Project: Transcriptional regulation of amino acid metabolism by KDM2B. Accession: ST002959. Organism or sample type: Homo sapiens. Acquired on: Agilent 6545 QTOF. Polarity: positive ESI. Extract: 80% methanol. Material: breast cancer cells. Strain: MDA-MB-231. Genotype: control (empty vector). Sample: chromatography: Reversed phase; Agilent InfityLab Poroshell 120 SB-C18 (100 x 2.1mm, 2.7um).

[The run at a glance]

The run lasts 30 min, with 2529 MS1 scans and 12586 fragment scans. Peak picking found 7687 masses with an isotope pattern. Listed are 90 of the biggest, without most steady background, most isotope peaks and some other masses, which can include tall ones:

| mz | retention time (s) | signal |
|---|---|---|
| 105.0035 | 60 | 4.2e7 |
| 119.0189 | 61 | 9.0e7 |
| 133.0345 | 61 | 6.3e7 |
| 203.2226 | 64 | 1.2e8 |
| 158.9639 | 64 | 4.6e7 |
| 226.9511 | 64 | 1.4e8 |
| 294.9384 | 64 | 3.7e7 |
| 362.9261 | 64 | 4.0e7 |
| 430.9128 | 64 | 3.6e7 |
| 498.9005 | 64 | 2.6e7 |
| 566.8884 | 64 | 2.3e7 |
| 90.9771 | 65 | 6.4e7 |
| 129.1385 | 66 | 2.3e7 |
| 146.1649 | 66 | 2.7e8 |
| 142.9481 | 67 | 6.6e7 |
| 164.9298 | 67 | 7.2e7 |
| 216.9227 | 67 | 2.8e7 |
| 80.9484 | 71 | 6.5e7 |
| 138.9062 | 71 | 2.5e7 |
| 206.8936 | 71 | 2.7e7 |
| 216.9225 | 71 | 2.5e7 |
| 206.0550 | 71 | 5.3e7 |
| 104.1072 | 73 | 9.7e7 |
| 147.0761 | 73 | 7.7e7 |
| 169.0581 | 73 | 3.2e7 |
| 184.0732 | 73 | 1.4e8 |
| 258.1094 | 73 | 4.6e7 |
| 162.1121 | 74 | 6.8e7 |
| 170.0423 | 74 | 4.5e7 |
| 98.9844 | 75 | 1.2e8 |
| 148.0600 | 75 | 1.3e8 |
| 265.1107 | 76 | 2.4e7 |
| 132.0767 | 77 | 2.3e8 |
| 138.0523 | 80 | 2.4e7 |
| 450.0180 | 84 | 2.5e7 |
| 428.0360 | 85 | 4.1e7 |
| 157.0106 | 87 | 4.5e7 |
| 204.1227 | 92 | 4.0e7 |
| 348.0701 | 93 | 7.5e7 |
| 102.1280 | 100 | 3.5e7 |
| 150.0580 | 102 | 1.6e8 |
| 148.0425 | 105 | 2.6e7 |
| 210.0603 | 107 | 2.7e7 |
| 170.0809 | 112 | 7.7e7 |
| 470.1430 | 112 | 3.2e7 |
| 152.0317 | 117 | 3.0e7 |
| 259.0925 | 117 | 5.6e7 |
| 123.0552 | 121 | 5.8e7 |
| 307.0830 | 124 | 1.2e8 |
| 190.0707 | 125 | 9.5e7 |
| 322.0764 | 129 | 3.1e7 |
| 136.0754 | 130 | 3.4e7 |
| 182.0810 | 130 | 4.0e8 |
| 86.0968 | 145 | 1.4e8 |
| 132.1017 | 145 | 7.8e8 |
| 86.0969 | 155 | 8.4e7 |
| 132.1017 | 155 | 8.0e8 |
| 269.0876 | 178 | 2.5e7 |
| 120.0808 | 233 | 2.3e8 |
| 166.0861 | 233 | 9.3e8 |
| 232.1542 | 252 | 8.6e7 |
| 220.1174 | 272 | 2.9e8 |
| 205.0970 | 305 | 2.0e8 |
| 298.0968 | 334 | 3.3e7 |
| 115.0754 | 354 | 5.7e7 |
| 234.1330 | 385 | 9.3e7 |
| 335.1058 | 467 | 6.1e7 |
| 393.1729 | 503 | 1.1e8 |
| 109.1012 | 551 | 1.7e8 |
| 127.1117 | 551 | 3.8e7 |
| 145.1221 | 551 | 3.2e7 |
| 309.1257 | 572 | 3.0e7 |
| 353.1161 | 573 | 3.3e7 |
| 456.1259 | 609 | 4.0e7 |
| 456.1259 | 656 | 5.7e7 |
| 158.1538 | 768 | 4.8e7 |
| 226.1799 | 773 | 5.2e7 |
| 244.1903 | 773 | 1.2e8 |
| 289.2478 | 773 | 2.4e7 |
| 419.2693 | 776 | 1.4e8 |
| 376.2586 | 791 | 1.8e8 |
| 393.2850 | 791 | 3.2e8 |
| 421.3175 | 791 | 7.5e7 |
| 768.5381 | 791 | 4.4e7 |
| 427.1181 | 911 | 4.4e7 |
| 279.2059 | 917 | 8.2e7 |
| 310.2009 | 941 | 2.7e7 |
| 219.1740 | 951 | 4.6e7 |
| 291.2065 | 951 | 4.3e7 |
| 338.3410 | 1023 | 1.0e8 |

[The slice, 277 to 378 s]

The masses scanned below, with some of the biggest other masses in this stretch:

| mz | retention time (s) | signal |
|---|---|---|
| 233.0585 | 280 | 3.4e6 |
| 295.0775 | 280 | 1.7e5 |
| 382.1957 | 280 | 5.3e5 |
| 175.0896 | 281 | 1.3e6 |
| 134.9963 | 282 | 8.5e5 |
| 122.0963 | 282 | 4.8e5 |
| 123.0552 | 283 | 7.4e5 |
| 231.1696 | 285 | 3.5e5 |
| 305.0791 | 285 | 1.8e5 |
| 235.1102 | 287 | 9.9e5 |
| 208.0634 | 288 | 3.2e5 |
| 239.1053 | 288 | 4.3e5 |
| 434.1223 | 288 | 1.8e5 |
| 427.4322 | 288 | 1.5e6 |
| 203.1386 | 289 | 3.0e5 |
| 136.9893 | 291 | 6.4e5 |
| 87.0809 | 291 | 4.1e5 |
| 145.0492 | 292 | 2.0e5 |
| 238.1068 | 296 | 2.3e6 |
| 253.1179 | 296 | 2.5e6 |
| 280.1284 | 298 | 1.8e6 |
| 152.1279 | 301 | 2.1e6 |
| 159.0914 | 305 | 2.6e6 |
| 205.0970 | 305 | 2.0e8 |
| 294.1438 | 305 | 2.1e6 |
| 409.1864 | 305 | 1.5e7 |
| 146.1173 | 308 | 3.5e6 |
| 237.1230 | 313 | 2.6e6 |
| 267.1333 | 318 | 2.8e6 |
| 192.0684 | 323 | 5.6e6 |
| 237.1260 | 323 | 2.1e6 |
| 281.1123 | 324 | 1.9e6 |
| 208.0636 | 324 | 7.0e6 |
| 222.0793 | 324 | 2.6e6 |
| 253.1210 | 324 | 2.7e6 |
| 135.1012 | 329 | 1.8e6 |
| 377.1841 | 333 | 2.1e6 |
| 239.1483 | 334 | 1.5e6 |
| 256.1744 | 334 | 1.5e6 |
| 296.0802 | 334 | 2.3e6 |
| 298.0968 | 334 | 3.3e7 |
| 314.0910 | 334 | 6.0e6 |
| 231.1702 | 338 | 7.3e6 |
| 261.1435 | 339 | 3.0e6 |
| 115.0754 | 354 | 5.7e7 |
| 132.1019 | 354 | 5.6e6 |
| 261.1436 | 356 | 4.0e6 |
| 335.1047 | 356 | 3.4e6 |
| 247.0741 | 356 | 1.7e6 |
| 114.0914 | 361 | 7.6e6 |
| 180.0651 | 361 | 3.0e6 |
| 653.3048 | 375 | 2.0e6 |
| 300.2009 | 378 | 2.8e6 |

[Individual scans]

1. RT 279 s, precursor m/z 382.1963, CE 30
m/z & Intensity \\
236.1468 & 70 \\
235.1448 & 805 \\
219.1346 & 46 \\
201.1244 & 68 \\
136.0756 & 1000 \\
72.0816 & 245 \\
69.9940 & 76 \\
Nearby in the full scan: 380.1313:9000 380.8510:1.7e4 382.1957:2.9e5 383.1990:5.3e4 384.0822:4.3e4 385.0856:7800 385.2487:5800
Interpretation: Ion C18H28N3O6+, likely [M+H]+ of C18H27N3O6; structure open. Class: Polypeptides.
Possible structures for C18H27N3O6 [M+H]+ (probability): Tyr-Val-Thr, CC(C)C(NC(=O)C(N)Cc1ccc(O)cc1)C(=O)NC(C(=O)O)C(C)O 0.48; not listed 0.52
Peaks: 235.1448 C13H19N2O2+; 219.1346 C9H19N2O4+; 201.1244 C9H17N2O3+; 136.0756 C8H10NO+; 72.0816 C4H10N+

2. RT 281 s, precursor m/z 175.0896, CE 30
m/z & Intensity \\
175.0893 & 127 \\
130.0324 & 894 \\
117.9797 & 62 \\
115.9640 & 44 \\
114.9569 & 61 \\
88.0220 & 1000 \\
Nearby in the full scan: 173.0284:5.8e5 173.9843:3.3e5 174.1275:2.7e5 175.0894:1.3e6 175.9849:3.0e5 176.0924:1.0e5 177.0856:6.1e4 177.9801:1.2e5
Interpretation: Ion C7H15N2OS+, likely [M+H]+ of C7H14N2OS; structure open.
Possible structures for C7H14N2OS [M+H]+ (probability): N,N-dimethylmorpholine-4-carbothioamide, CN(C)C(=S)N1CCOCC1 0.37; not listed 0.63
Peaks: 175.0893 C7H15N2OS+ (precursor); 130.0324 C5H8NOS+; 88.0220 C3H6NS+

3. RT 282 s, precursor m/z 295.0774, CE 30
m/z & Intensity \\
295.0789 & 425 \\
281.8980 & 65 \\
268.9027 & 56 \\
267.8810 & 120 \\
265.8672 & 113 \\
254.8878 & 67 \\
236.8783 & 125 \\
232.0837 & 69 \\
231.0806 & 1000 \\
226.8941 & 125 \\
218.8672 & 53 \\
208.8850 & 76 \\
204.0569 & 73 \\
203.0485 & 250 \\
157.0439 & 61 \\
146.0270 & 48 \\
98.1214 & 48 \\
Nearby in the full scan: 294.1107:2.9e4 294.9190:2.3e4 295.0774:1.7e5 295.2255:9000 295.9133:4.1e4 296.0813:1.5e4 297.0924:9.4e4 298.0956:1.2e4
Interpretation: Ranked ion formulas (unconfirmed): C10H19N2O4S2+ 0.15.

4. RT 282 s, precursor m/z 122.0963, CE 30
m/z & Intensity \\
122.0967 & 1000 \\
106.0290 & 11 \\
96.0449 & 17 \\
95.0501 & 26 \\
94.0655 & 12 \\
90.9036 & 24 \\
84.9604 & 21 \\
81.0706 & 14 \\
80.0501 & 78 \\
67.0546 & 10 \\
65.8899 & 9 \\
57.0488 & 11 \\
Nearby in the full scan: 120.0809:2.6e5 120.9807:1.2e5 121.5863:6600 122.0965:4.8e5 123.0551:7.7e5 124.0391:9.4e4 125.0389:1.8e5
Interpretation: Composition C8H12N+; not identified further.

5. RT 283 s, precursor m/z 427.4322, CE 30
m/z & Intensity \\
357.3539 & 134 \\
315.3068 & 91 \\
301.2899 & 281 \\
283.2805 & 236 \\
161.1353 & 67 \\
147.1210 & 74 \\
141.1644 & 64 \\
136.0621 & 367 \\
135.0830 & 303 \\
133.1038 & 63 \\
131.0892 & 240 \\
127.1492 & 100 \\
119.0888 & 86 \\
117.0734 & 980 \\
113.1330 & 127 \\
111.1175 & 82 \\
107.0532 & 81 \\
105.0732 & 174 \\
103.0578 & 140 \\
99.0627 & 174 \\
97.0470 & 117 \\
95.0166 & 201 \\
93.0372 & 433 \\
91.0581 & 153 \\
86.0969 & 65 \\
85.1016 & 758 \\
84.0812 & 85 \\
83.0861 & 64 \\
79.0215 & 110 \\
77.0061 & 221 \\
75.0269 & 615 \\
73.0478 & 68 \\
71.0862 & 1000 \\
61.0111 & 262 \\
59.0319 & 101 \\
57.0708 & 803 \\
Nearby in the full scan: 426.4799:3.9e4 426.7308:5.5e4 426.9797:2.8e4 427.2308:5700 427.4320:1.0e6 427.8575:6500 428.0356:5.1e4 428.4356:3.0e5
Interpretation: Small ions: 141.1644 C10H21+, 136.0621 C5H6N5+, 113.1330 C8H17+, 111.1175 C8H15+, 86.0969 C5H12N+, 85.1016 C6H13+, 84.0812 C5H10N+, 83.0861 C6H11+, 71.0862 C5H11+. Commonly read as 136.0621 (protonated adenine), though other structures fit.

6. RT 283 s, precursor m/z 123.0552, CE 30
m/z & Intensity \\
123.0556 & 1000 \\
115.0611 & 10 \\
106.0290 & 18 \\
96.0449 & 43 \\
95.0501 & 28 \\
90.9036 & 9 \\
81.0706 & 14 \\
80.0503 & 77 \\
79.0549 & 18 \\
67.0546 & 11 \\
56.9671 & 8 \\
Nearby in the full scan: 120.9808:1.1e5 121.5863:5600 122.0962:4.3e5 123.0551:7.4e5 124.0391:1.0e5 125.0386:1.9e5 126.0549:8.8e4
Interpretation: Likely Nicotinamide, NC(=O)c1cccnc1 or a close isomer (C6H6N2O, [M+H]+). Class: Pyridines and derivatives.
Possible structures for C6H6N2O [M+H]+ (probability): Nicotinamide, NC(=O)c1cccnc1 0.43; Isonicotinamide, NC(=O)c1ccncc1 0.05; not listed 0.52
Peaks: 123.0556 C6H7N2O+ (precursor); 106.0290 C6H4NO+; 96.0449 C5H6NO+; 80.0503 C5H6N+; 67.0546 C5H7+

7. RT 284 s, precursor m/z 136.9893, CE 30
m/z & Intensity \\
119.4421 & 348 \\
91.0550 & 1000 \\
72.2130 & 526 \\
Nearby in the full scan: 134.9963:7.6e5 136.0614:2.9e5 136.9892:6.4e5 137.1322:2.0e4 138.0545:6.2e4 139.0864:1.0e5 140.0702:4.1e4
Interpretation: Likely iron adduct ion: FeC2H9O3+. This scan alone may not settle the call.

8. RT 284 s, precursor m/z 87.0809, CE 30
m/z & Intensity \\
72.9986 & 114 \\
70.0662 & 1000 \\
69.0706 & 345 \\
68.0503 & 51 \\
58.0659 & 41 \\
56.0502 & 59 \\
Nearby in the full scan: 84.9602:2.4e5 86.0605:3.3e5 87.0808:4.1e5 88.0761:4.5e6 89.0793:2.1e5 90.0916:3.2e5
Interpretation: Losses from the precursor: H2O to 69.0706. Small ions: 69.0706 C5H9+, 56.0502 C3H6N+.

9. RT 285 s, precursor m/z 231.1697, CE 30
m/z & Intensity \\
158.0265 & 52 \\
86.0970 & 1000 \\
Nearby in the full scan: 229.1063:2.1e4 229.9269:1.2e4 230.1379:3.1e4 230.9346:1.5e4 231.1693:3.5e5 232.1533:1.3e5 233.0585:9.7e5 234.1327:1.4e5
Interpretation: [M+H]+ of C11H22N2O3; a weak lead is H-Ile-Val-OH, CCC(C)C(N)C(=O)NC(C(=O)O)C(C)C or something close to it.
Peaks: 86.0970 C5H12N+

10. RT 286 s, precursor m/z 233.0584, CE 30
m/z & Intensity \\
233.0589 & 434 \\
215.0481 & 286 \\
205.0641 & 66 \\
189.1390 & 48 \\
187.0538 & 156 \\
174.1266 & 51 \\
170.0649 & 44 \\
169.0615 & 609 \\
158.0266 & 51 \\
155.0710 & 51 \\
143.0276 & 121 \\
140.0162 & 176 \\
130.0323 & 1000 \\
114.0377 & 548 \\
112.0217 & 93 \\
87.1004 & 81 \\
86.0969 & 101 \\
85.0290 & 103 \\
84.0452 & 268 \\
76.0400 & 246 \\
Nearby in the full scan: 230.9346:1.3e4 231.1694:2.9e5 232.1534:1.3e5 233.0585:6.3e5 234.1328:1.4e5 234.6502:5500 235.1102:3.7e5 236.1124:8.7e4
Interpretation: Composition C8H13N2O4S+; not identified further.
Peaks: 233.0589 C8H13N2O4S+ (precursor); 215.0481 C8H11N2O3S+; 205.0641 C7H13N2O3S+; 187.0538 C7H11N2O2S+; 169.0615 C7H9N2O3+; 158.0266 C6H8NO2S+; 155.0710 C8H11O3+; 143.0276 C5H7N2OS+; 140.0162 C6H6NOS+; 130.0323 C5H8NOS+; 114.0377 C5H8NS+; 112.0217 C5H6NS+; 86.0969 C5H12N+; 85.0290 C4H5O2+; 84.0452 C4H6NO+; 76.0400 C2H6NO2+

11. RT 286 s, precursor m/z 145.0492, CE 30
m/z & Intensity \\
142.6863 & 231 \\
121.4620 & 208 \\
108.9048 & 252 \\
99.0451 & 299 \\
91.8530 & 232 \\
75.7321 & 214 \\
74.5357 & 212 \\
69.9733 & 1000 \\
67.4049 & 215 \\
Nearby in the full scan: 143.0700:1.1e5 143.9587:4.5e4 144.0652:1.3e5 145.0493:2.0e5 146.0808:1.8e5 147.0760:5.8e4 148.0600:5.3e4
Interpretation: Composition C6H9O4+; not identified further. Possibly formed in the source. Much of the strong signal is not assigned to this ion.

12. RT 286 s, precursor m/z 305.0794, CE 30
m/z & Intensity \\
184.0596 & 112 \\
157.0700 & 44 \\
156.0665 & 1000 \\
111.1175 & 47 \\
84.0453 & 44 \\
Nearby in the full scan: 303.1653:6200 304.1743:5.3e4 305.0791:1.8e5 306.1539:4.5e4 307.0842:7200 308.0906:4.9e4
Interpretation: Ion C11H17N2O6S+, likely [M+H]+ of C11H16N2O6S; structure open. Class: Carboxylic acids and derivatives.
Peaks: 156.0665 C7H10NO3+; 111.1175 C8H15+; 84.0453 C4H6NO+

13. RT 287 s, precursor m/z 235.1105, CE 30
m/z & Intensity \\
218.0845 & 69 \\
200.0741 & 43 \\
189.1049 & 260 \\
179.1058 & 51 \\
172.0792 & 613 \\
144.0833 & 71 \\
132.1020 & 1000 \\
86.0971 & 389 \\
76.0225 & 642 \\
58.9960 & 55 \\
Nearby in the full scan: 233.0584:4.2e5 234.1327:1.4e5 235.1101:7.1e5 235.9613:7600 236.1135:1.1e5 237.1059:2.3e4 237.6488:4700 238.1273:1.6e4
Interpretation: [M+H]+ of C9H18N2O3S; a weak lead is Cys-Leu, CC(C)CC(NC(=O)C(N)CS)C(=O)O or something close to it. Class: Carboxylic acids and derivatives.
Peaks: 218.0845 C9H16NO3S+; 200.0741 C9H14NO2S+; 172.0792 C8H14NOS+; 132.1020 C6H14NO2+; 86.0971 C5H12N+; 76.0225 C2H6NS+; 58.9960 C2H3S+

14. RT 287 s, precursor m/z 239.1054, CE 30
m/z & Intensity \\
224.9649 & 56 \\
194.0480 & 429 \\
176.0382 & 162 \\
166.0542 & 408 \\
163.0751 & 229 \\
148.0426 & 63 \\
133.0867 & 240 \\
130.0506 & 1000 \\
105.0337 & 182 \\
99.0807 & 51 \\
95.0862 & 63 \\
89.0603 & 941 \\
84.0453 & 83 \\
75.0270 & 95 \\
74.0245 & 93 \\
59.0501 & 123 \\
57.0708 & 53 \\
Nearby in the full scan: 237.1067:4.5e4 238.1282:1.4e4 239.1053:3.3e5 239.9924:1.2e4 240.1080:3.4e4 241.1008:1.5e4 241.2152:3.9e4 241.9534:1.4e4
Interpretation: Ion C8H19N2O4S+, likely [M+NH4]+ of C8H15NO4S; structure open.
Peaks: 194.0480 C6H12NO4S+; 176.0382 C6H10NO3S+; 166.0542 C5H12NO3S+; 148.0426 C5H10NO2S+; 133.0867 C6H13O3+; 130.0506 C5H8NO3+; 105.0337 C7H5O+; 99.0807 C6H11O+; 95.0862 C7H11+; 89.0603 C4H9O2+; 84.0453 C4H6NO+; 75.0270 C3H7S+; 74.0245 C2H4NO2+; 59.0501 C3H7O+; 57.0708 C4H9+

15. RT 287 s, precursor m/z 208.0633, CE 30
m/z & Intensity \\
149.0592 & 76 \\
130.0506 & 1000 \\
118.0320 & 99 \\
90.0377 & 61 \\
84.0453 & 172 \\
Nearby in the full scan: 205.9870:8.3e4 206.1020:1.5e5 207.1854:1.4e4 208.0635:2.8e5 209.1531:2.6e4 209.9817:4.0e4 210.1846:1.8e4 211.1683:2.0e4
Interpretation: Ion C7H14NO4S+, likely [M+H]+ of C7H13NO4S; structure open. Class: Carboxylic acids and derivatives.
Peaks: 130.0506 C5H8NO3+; 118.0320 C4H8NOS+; 90.0377 C3H8NS+; 84.0453 C4H6NO+

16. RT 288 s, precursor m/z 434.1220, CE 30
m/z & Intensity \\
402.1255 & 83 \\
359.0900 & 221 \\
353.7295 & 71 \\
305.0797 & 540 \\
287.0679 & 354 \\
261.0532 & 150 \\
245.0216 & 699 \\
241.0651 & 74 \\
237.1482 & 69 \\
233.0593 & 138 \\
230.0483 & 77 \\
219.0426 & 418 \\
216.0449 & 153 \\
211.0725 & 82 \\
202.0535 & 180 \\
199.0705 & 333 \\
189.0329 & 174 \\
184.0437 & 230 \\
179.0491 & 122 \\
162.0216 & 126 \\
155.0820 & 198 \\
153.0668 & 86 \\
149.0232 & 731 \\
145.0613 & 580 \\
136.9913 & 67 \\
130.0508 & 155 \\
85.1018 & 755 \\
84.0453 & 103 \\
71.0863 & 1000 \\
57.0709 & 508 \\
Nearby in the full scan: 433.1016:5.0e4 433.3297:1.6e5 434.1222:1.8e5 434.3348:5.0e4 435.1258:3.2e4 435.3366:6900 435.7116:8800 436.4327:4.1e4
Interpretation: Best ion formula, uncertain: C16H24N3O9S+. The call may need more than this one scan. The spectrum may be mixed.
Peaks: 241.0651 C10H13N2O3S+; 233.0593 C8H13N2O4S+; 230.0483 C9H12NO4S+; 211.0725 C9H11N2O4+; 202.0535 C8H12NO3S+; 189.0329 C6H9N2O3S+; 184.0437 C8H10NO2S+; 155.0820 C7H11N2O2+; 153.0668 C7H9N2O2+; 149.0232 C8H5O3+; 145.0613 C5H9N2O3+; 136.9913 C3H5O4S+; 130.0508 C5H8NO3+; 85.1018 C6H13+; 84.0453 C4H6NO+; 71.0863 C5H11+; 57.0709 C4H9+

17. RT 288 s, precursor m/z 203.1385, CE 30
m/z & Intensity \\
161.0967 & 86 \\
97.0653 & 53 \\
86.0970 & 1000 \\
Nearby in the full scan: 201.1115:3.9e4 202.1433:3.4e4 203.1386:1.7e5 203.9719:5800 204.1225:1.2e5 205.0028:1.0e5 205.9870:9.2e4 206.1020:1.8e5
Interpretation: Ion C9H19N2O3+, likely [M+H]+ of C9H18N2O3; structure open. Class: Carboxylic acids and derivatives.
Peaks: 97.0653 C6H9O+; 86.0970 C5H12N+

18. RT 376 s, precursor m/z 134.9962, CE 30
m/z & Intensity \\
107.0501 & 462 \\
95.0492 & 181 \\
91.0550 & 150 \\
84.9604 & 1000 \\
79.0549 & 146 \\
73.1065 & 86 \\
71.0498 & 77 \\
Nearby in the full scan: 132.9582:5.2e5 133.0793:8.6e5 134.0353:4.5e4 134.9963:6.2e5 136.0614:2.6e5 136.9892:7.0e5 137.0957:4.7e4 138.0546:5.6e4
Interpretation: Not annotated.

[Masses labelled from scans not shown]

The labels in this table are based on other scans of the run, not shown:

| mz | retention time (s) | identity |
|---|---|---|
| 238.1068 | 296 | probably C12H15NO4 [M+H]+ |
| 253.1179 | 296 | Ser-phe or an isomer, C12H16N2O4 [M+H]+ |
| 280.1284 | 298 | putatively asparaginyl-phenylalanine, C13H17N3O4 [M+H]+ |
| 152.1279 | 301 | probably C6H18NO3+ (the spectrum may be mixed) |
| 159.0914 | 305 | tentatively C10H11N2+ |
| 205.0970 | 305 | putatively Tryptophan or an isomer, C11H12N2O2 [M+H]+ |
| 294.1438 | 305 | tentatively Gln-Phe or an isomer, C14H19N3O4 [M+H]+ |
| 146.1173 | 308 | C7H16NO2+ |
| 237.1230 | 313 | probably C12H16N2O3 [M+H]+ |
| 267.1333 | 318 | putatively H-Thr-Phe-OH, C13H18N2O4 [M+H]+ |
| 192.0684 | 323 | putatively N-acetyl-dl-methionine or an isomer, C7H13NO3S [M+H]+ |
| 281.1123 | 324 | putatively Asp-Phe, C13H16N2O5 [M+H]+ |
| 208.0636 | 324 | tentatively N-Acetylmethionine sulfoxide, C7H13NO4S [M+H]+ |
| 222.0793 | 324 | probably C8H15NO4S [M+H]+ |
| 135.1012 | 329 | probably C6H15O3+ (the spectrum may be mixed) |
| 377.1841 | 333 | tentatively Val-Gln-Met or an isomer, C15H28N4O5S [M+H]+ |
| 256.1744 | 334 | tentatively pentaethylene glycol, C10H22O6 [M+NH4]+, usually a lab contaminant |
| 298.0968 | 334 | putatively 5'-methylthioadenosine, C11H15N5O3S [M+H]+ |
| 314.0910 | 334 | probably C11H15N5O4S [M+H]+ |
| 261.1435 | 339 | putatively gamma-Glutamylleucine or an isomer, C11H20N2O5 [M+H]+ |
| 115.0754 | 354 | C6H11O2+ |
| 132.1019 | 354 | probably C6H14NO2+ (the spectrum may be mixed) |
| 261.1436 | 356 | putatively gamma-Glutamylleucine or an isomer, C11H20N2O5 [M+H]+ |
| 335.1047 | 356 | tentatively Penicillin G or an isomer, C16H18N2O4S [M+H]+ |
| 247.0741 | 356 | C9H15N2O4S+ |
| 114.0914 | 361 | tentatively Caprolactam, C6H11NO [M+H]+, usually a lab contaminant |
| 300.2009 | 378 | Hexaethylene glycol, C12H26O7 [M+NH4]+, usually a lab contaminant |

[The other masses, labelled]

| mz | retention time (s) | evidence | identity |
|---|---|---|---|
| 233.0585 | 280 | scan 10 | C8H13N2O4S+ |
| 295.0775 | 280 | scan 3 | no label |
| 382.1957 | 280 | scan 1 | probably C18H27N3O6 [M+H]+ |
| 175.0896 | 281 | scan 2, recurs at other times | probably C7H14N2OS [M+H]+ (perhaps background, or a peak's tail) |
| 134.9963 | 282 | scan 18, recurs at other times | no label (perhaps background, or a peak's tail) |
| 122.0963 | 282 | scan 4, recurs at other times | probably C8H12N+ (perhaps background, or a peak's tail) |
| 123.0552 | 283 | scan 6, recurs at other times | likely Nicotinamide or an isomer, C6H6N2O [M+H]+ (perhaps background, or a peak's tail) |
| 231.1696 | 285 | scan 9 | tentatively H-Ile-Val-OH or an isomer, C11H22N2O3 [M+H]+ |
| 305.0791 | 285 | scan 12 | probably C11H16N2O6S [M+H]+ |
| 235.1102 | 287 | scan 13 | tentatively Cys-Leu or an isomer, C9H18N2O3S [M+H]+ |
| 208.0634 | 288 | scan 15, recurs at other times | probably C7H13NO4S [M+H]+ (perhaps background, or a peak's tail) |
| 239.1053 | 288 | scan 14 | probably C8H15NO4S [M+NH4]+ |
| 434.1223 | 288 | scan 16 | tentatively C16H24N3O9S+ (the spectrum may be mixed) |
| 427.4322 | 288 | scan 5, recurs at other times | no label (perhaps background, or a peak's tail) |
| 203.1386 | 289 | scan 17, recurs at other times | probably C9H18N2O3 [M+H]+ (perhaps background, or a peak's tail) |
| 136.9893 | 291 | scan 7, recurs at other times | probably an iron adduct ion (perhaps background, or a peak's tail) |
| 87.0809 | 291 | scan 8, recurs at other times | no label (perhaps background, or a peak's tail) |
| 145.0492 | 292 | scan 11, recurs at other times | probably C6H9O4+ (the spectrum may be mixed) (perhaps background, or a peak's tail) |
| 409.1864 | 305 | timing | probably [2M+H]+ of the molecule that gives 205.0970 (putatively Tryptophan or an isomer) |
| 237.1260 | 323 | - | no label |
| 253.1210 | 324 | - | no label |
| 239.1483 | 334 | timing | probably [M+H]+ of the molecule that gives 256.1744 (tentatively pentaethylene glycol), usually a lab contaminant |
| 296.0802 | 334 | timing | probably [M+H-H2O]+ of the molecule that gives 314.0910 (C11H15N5O4S) |
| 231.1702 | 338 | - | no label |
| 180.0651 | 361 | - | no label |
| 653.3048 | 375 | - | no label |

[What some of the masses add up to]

- At 305 s, 2 masses probably come from one molecule, putatively Tryptophan or an isomer (C11H12N2O2): 205.0970 [M+H]+ and 409.1864 [2M+H]+.
- At 334 s, 2 masses probably come from one molecule, tentatively pentaethylene glycol (C10H22O6), usually a lab contaminant: 256.1744 [M+NH4]+ and 239.1483 [M+H]+.
- At 334 s, 2 masses probably come from one molecule, C11H15N5O4S: 314.0910 [M+H]+ and 296.0802 [M+H-H2O]+.